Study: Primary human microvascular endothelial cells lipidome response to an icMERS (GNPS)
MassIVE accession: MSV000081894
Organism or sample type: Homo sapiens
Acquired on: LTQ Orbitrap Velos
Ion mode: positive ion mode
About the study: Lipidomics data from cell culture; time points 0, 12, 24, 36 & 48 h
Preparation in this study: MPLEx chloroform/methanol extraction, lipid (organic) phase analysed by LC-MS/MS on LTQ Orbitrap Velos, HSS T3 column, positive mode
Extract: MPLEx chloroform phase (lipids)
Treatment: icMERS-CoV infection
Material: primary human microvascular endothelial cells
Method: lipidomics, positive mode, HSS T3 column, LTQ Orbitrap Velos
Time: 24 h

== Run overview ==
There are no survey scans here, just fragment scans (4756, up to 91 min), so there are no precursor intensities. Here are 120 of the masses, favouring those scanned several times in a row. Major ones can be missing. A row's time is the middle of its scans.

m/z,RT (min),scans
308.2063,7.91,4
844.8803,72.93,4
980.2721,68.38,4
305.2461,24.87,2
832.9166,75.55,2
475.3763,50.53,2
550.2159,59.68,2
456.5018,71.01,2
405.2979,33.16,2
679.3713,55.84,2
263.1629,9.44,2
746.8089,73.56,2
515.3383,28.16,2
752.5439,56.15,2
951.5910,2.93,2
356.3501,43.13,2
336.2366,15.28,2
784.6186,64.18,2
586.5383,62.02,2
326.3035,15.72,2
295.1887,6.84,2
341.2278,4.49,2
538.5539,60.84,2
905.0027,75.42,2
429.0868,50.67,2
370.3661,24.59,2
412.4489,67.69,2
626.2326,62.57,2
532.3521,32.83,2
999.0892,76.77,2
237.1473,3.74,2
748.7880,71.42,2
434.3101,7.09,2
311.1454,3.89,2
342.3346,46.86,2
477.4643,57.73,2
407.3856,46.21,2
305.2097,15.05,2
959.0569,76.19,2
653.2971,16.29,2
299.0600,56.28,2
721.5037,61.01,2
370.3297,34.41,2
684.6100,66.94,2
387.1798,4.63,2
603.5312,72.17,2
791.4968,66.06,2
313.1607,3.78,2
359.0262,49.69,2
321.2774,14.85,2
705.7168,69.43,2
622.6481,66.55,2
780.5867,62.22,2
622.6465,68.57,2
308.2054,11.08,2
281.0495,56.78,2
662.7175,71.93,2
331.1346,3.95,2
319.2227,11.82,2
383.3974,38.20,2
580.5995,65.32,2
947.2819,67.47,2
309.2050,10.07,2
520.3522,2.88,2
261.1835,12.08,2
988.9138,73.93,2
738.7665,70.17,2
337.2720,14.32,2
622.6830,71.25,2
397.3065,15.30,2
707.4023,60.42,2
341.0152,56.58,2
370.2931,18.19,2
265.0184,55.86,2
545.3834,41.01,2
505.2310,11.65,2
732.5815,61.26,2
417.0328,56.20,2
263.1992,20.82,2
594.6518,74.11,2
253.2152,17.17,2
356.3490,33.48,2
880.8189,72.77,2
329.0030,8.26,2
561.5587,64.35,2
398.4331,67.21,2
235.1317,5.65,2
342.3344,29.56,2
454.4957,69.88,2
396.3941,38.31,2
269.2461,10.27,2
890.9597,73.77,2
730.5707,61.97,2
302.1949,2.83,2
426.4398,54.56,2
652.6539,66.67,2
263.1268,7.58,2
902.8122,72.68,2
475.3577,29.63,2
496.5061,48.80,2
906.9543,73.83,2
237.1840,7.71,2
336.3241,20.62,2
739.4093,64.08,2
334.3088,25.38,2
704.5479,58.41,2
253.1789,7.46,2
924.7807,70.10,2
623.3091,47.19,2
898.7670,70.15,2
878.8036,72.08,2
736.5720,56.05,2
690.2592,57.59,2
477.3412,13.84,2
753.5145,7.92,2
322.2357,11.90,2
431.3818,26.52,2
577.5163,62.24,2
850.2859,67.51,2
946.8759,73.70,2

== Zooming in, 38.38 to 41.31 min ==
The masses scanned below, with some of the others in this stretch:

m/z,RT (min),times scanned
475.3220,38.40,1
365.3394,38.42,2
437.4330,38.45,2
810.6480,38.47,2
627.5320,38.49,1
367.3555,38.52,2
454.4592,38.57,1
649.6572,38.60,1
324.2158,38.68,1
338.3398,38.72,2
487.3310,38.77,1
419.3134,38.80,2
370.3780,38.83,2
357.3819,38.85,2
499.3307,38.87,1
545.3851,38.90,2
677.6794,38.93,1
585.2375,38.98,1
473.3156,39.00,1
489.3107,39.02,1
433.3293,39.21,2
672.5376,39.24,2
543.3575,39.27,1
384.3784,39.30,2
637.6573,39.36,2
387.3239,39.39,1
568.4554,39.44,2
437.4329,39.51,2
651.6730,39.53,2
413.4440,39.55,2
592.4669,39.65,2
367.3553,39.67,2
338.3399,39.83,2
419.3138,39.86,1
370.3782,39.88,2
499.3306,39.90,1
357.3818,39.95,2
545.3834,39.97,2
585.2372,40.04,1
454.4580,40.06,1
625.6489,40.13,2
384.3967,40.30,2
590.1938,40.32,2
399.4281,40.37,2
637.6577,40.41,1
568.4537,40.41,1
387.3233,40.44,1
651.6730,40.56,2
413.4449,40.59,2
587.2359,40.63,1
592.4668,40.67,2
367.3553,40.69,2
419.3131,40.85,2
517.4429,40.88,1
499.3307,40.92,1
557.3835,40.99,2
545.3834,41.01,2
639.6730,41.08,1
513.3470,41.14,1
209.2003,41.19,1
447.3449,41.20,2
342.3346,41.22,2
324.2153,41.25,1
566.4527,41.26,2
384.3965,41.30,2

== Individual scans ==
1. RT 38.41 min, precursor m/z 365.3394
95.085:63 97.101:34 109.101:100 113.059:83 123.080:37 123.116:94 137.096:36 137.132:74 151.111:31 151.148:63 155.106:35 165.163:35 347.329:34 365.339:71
Ion formula C24H45O2+; adduct and structure open. (p = 0.96).
Peak formulas, by exact mass: 95.085 = C7H11+ | 97.101 = C7H13+ | 109.101 = C8H13+ | 113.059 = C6H9O2+ | 123.080 = C8H11O+ | 123.116 = C9H15+ | 137.096 = C9H13O+ | 137.132 = C10H17+ | 151.111 = C10H15O+ | 151.148 = C11H19+ | 155.106 = C9H15O2+ | 165.163 = C12H21+ | 347.329 = C24H43O+ (loss of H2O) | 365.339 = C24H45O2+ precursor

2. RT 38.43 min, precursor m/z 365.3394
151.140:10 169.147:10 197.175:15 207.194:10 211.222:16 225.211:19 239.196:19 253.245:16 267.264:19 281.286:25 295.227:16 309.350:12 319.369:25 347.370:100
Ion formula C24H45O2+; adduct and structure open. This scan alone may not settle the call. Some main peaks are unassigned, so the spectrum may be mixed.

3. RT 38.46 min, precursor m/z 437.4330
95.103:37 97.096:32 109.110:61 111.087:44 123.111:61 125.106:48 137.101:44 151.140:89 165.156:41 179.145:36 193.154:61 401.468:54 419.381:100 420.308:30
Ion formula C29H57O2+; adduct and structure open. This scan alone may not settle the call. Some main peaks are unassigned, so the spectrum may be mixed.

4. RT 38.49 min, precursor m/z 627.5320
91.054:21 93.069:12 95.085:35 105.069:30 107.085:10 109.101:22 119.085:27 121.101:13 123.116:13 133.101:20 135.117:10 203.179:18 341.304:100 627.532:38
C41H71O4+; most likely C41H72O5 as [M+H-H2O]+. No structure assigned. (p = 0.95). Likely class: Glycerolipids.
Peak formulas, by exact mass: 91.054 = C7H7+ | 93.069 = C7H9+ | 95.085 = C7H11+ | 105.069 = C8H9+ | 107.085 = C8H11+ | 109.101 = C8H13+ | 119.085 = C9H11+ | 121.101 = C9H13+ | 123.116 = C9H15+ | 133.101 = C10H13+ | 135.117 = C10H15+ | 203.179 = C15H23+ | 341.304 = C21H41O3+ | 627.532 = C41H71O4+ precursor

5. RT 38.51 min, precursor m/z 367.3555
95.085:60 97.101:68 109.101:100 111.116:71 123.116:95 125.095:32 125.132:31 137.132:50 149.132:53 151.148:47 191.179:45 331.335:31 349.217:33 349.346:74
C24H47O2+; most likely C24H46O2 as [M+H]+. No structure assigned. (p = 0.93).
Peak formulas, by exact mass: 95.085 = C7H11+ | 97.101 = C7H13+ | 109.101 = C8H13+ | 111.116 = C8H15+ | 123.116 = C9H15+ | 125.095 = C8H13O+ | 125.132 = C9H17+ | 137.132 = C10H17+ | 149.132 = C11H17+ | 151.148 = C11H19+ | 191.179 = C14H23+ | 331.335 = C24H43+ (loss of 2 H2O) | 349.346 = C24H45O+ (loss of H2O)

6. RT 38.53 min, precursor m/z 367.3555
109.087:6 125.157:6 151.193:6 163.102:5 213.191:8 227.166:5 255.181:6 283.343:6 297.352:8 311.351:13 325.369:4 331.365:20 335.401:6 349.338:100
Best ion formula, uncertain: C24H47O2+. Some main peaks are unassigned, so the spectrum may be mixed.

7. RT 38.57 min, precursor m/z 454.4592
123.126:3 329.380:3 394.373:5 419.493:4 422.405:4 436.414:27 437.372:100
Best ion formula, uncertain: C29H60NO2+. This scan alone may not settle the call. Some main peaks are unassigned, so the spectrum may be mixed.

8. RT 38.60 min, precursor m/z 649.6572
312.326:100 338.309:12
Ion formula C42H85N2O2+; adduct and structure open.

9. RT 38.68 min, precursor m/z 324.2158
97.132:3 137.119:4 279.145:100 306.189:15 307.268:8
Best ion formula, uncertain: C18H30NO4+.

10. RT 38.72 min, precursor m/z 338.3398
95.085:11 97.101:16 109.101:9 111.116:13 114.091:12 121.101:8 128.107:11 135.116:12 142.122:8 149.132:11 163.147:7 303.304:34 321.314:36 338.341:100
[M+H]+ of FA 22:1 amide, C22H43NO; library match, given at the level the spectrum supports.
Peak formulas, by exact mass: 97.101 = C7H13+ | 109.101 = C8H13+ | 111.116 = C8H15+ | 114.091 = C6H12NO+ | 121.101 = C9H13+ | 128.107 = C7H14NO+ | 135.116 = C10H15+ | 142.122 = C8H16NO+ | 149.132 = C11H17+ | 163.147 = C12H19+ | 303.304 = C22H39+ (loss of H2O + NH3) | 321.314 = C22H41O+ (loss of NH3) | 338.341 = C22H44NO+ precursor

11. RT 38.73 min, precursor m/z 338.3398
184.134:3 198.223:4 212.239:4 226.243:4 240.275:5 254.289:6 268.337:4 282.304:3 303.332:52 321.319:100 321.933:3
Ion formula C22H44NO+; adduct and structure open. This scan alone may not settle the call. Some main peaks are unassigned, so the spectrum may be mixed.

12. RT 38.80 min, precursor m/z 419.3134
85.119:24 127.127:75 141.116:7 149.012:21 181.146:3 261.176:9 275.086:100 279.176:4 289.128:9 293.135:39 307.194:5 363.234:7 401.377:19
Ion formula C26H43O4+; adduct and structure open. This scan alone may not settle the call. Some main peaks are unassigned, so the spectrum may be mixed.

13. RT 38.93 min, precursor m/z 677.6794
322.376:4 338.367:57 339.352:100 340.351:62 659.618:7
Best ion formula, uncertain: C44H87N2O2+. What was isolated is the M+2 isotope of that ion.

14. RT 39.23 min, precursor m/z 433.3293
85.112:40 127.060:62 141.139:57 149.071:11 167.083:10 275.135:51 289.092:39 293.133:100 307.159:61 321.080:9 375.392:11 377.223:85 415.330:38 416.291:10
Best ion formula, uncertain: C27H45O4+. This scan alone may not settle the call. Some main peaks are unassigned, so the spectrum may be mixed.

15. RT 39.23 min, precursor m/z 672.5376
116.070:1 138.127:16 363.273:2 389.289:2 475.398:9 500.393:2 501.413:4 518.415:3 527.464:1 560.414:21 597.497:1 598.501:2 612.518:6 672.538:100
Best ion formula, uncertain: C38H74NO8+. This scan alone may not settle the call. (p = 0.73).
Peak formulas, by exact mass: 116.070 = C5H10NO2+ | 138.127 = C9H16N+ | 363.273 = C19H39O6+ | 389.289 = C21H41O6+ | 475.398 = C27H55O6+ | 500.393 = C28H54NO6+ | 501.413 = C29H57O6+ | 527.464 = C32H63O5+ | 560.414 = C30H58NO8+ | 598.501 = C35H68NO6+ (loss of C3H6O2) | 612.518 = C36H70NO6+ (loss of C2H4O2) | 672.538 = C38H74NO8+ precursor

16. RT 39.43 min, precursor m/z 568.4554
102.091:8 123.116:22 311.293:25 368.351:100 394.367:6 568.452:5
C33H62NO6+; most likely C33H61NO6 as [M+H]+. No structure assigned. (p = 0.96).
Structure candidates for C33H61NO6 [M+H]+, most likely first: CCCCCCCCCCCCCCCCCC(=O)OCCN1C(C)(C)CC(OC(=O)CCC(=O)O)CC1(C)C (in silico) 0.22 | something else 0.78
Peak formulas, by exact mass: 102.091 = C5H12NO+ | 123.116 = C9H15+ | 311.293 = C20H39O2+ | 368.351 = C23H46NO2+ | 394.367 = C25H48NO2+ | 568.452 = C33H62NO6+ precursor

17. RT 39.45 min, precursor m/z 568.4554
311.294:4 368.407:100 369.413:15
Ion formula C33H62NO6+; adduct and structure open. This scan alone may not settle the call.

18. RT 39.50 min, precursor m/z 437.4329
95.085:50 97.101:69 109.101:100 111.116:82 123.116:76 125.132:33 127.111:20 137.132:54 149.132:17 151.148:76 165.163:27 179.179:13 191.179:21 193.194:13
C29H57O2+; most likely C29H56O2 as [M+H]+. No structure assigned. (p = 0.86).
Peak formulas, by exact mass: 95.085 = C7H11+ | 97.101 = C7H13+ | 109.101 = C8H13+ | 111.116 = C8H15+ | 123.116 = C9H15+ | 125.132 = C9H17+ | 127.111 = C8H15O+ | 137.132 = C10H17+ | 149.132 = C11H17+ | 151.148 = C11H19+ | 165.163 = C12H21+ | 179.179 = C13H23+ | 191.179 = C14H23+ | 193.194 = C14H25+

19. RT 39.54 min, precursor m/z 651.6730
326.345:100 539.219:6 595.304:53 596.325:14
Ion formula C42H87N2O2+; adduct and structure open. This scan alone may not settle the call. Some main peaks are unassigned, so the spectrum may be mixed.

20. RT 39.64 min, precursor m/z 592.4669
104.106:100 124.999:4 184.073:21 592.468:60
[M+H]+ of LPC O-24:1, C32H66NO6P. (p = 0.94).
Peak formulas, by exact mass: 104.106 = C5H14NO+ | 184.073 = C5H15NO4P+ | 592.468 = C32H67NO6P+ precursor

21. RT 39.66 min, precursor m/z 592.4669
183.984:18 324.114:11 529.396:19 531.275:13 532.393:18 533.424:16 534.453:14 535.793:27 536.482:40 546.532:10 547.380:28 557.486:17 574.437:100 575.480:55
Ion formula C32H67NO6P+; adduct and structure open. This scan alone may not settle the call.

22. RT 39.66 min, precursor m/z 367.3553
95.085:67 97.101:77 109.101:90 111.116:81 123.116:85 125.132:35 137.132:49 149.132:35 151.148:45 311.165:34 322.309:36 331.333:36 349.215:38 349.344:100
C24H47O2+; most likely C24H46O2 as [M+H]+. No structure assigned. (p = 0.92).
Peak formulas, by exact mass: 95.085 = C7H11+ | 97.101 = C7H13+ | 109.101 = C8H13+ | 111.116 = C8H15+ | 123.116 = C9H15+ | 125.132 = C9H17+ | 137.132 = C10H17+ | 149.132 = C11H17+ | 151.148 = C11H19+ | 349.344 = C24H45O+ (loss of H2O)

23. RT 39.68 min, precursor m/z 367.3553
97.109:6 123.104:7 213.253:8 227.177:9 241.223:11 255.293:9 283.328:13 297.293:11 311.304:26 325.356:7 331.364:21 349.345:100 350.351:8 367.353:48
Probably FA 24:1, C24H46O2, as [M+H]+. (p = 0.89).
Peak formulas, by exact mass: 349.345 = C24H45O+ (loss of H2O) | 367.353 = C24H47O2+ precursor

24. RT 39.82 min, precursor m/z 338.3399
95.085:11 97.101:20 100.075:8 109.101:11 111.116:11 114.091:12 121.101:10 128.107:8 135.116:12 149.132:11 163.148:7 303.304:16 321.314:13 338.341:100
[M+H]+ of FA 22:1 amide, C22H43NO. (p = 0.98).
Peak formulas, by exact mass: 95.085 = C7H11+ | 97.101 = C7H13+ | 100.075 = C5H10NO+ | 109.101 = C8H13+ | 111.116 = C8H15+ | 114.091 = C6H12NO+ | 121.101 = C9H13+ | 128.107 = C7H14NO+ | 135.116 = C10H15+ | 149.132 = C11H17+ | 163.148 = C12H19+ | 303.304 = C22H39+ (loss of H2O + NH3) | 321.314 = C22H41O+ (loss of NH3) | 338.341 = C22H44NO+ precursor

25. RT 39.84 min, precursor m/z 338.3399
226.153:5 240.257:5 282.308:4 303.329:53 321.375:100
Ion formula C22H44NO+; adduct and structure open. This scan alone may not settle the call. Some main peaks are unassigned, so the spectrum may be mixed.

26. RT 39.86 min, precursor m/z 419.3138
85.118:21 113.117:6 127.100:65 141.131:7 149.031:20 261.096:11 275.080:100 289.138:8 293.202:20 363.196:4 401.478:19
Ion formula C26H43O4+; adduct and structure open. This scan alone may not settle the call. Some main peaks are unassigned, so the spectrum may be mixed.

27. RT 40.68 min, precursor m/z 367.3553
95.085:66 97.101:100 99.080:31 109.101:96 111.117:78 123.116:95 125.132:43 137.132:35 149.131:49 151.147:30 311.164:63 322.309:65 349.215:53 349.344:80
C24H47O2+; most likely C24H46O2 as [M+H]+. No structure assigned. (p = 0.90).
Peak formulas, by exact mass: 95.085 = C7H11+ | 97.101 = C7H13+ | 99.080 = C6H11O+ | 109.101 = C8H13+ | 111.117 = C8H15+ | 123.116 = C9H15+ | 125.132 = C9H17+ | 137.132 = C10H17+ | 149.131 = C11H17+ | 151.147 = C11H19+ | 349.344 = C24H45O+ (loss of H2O)

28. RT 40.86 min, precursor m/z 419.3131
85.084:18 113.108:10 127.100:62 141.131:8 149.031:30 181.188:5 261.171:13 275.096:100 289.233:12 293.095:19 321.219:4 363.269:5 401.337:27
Ion formula C26H43O4+; adduct and structure open. This scan alone may not settle the call. Some main peaks are unassigned, so the spectrum may be mixed.

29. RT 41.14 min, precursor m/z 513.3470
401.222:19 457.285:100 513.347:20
Best ion formula, uncertain: C32H50O3P+. (p = 0.72).
Structure candidates for C32H49O3P [M+H]+, most likely first: CC(C)COp1oc2c(C(C)(C)C)cc(C(C)(C)C)cc2c2cc(C(C)(C)C)cc(C(C)(C)C)c2o1 0.12 | CCCCOp1oc2c(C(C)(C)C)cc(C(C)(C)C)cc2c2cc(C(C)(C)C)cc(C(C)(C)C)c2o1 (in silico) 0.08 | CC(C)COp1oc2c(CC(C)C)cc(CC(C)C)cc2c2cc(CC(C)C)cc(CC(C)C)c2o1 0.04 | something else 0.76
Peak formulas, by exact mass: 401.222 = C24H34O3P+ | 457.285 = C28H42O3P+ (loss of C4H8) | 513.347 = C32H50O3P+ precursor

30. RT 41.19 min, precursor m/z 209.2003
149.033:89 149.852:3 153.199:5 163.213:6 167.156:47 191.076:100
Ion formula C13H25N2+; adduct and structure open. This scan alone may not settle the call. Some main peaks are unassigned, so the spectrum may be mixed.

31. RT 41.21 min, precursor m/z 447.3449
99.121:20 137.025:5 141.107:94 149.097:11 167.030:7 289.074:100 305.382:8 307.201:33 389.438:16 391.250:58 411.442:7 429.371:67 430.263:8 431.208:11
Best ion formula, uncertain: C28H47O4+. Some main peaks are unassigned, so the spectrum may be mixed.

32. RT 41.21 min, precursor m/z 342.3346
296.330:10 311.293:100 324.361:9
Ion formula C21H44NO2+; adduct and structure open. (p = 1.00).
Peak formulas, by exact mass: 296.330 = C20H42N+ (loss of CH2O2) | 311.293 = C20H39O2+ (loss of CH5N)

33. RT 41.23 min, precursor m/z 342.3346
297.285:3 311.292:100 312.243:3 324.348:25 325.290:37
Best ion formula, uncertain: C21H44NO2+. (p = 0.87).
Peak formulas, by exact mass: 311.292 = C20H39O2+ (loss of CH5N)

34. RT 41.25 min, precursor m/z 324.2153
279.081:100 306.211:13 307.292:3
Best ion formula, uncertain: C18H30NO4+. Some main peaks are unassigned, so the spectrum may be mixed.

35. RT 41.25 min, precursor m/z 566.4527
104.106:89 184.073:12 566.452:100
Ion formula C30H65NO6P+; adduct and structure open. (p = 1.00). Likely class: Glycerophospholipids.
Peak formulas, by exact mass: 104.106 = C5H14NO+ | 184.073 = C5H15NO4P+ | 566.452 = C30H65NO6P+ precursor

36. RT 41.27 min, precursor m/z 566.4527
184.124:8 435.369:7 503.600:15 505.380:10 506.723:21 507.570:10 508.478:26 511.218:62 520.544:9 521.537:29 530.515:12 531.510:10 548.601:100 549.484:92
Ion formula C30H65NO6P+; adduct and structure open. This scan alone may not settle the call. Some main peaks are unassigned, so the spectrum may be mixed.

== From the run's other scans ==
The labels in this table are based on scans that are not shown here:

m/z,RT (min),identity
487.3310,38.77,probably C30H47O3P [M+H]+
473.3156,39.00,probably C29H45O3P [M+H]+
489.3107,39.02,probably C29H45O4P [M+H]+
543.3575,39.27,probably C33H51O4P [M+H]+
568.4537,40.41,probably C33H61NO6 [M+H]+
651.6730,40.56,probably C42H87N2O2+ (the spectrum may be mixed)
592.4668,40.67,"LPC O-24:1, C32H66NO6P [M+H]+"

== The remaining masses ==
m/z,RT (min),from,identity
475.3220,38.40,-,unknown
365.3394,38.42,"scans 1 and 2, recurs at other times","C24H45O2+ (perhaps background, or a peak's tail)"
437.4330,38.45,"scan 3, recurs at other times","probably C29H57O2+ (the spectrum may be mixed) (perhaps background, or a peak's tail)"
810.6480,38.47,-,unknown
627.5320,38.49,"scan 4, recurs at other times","probably C41H72O5 [M+H-H2O]+ (perhaps background, or a peak's tail)"
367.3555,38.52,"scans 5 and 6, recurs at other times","probably C24H46O2 [M+H]+ (perhaps background, or a peak's tail)"
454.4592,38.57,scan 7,tentatively C29H60NO2+ (the spectrum may be mixed)
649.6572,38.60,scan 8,probably C42H85N2O2+
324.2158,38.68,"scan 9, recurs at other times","tentatively C18H30NO4+ (perhaps background, or a peak's tail)"
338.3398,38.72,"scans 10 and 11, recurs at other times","putatively FA 22:1 amide, C22H43NO [M+H]+, usually a lab contaminant (perhaps background, or a peak's tail)"
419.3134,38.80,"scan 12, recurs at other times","probably C26H43O4+ (the spectrum may be mixed) (perhaps background, or a peak's tail)"
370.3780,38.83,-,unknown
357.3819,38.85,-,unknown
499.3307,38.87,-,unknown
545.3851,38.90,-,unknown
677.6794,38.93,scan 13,perhaps an isotope peak of C44H87N2O2+
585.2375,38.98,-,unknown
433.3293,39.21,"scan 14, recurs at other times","tentatively C27H45O4+ (the spectrum may be mixed) (perhaps background, or a peak's tail)"
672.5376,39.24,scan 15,tentatively C38H74NO8+
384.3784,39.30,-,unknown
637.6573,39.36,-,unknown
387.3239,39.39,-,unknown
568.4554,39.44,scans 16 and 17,probably C33H61NO6 [M+H]+
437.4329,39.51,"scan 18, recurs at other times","probably C29H56O2 [M+H]+ (perhaps background, or a peak's tail)"
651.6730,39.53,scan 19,probably C42H87N2O2+ (the spectrum may be mixed)
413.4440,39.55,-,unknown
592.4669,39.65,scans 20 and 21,"LPC O-24:1, C32H66NO6P [M+H]+"
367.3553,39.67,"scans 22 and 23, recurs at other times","likely FA 24:1, C24H46O2 [M+H]+ (perhaps background, or a peak's tail)"
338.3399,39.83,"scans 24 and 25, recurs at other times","FA 22:1 amide, C22H43NO [M+H]+, usually a lab contaminant (perhaps background, or a peak's tail)"
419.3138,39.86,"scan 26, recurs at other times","probably C26H43O4+ (the spectrum may be mixed) (perhaps background, or a peak's tail)"
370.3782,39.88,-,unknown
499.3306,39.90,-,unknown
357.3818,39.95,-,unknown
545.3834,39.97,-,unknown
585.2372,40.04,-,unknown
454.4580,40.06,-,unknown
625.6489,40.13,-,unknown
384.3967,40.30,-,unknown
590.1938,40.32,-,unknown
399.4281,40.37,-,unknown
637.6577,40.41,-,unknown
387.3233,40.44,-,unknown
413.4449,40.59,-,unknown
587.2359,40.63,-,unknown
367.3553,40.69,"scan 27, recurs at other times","probably C24H46O2 [M+H]+ (perhaps background, or a peak's tail)"
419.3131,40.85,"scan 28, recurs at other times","probably C26H43O4+ (the spectrum may be mixed) (perhaps background, or a peak's tail)"
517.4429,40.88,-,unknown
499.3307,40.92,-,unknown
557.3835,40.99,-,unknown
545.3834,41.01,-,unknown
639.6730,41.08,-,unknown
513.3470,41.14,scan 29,tentatively C32H50O3P+
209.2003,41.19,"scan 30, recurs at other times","probably C13H25N2+ (the spectrum may be mixed) (perhaps background, or a peak's tail)"
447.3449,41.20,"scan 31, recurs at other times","tentatively C28H47O4+ (the spectrum may be mixed) (perhaps background, or a peak's tail)"
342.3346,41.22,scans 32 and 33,C21H44NO2+
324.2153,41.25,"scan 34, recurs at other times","tentatively C18H30NO4+ (the spectrum may be mixed) (perhaps background, or a peak's tail)"
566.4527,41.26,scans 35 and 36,C30H65NO6P+
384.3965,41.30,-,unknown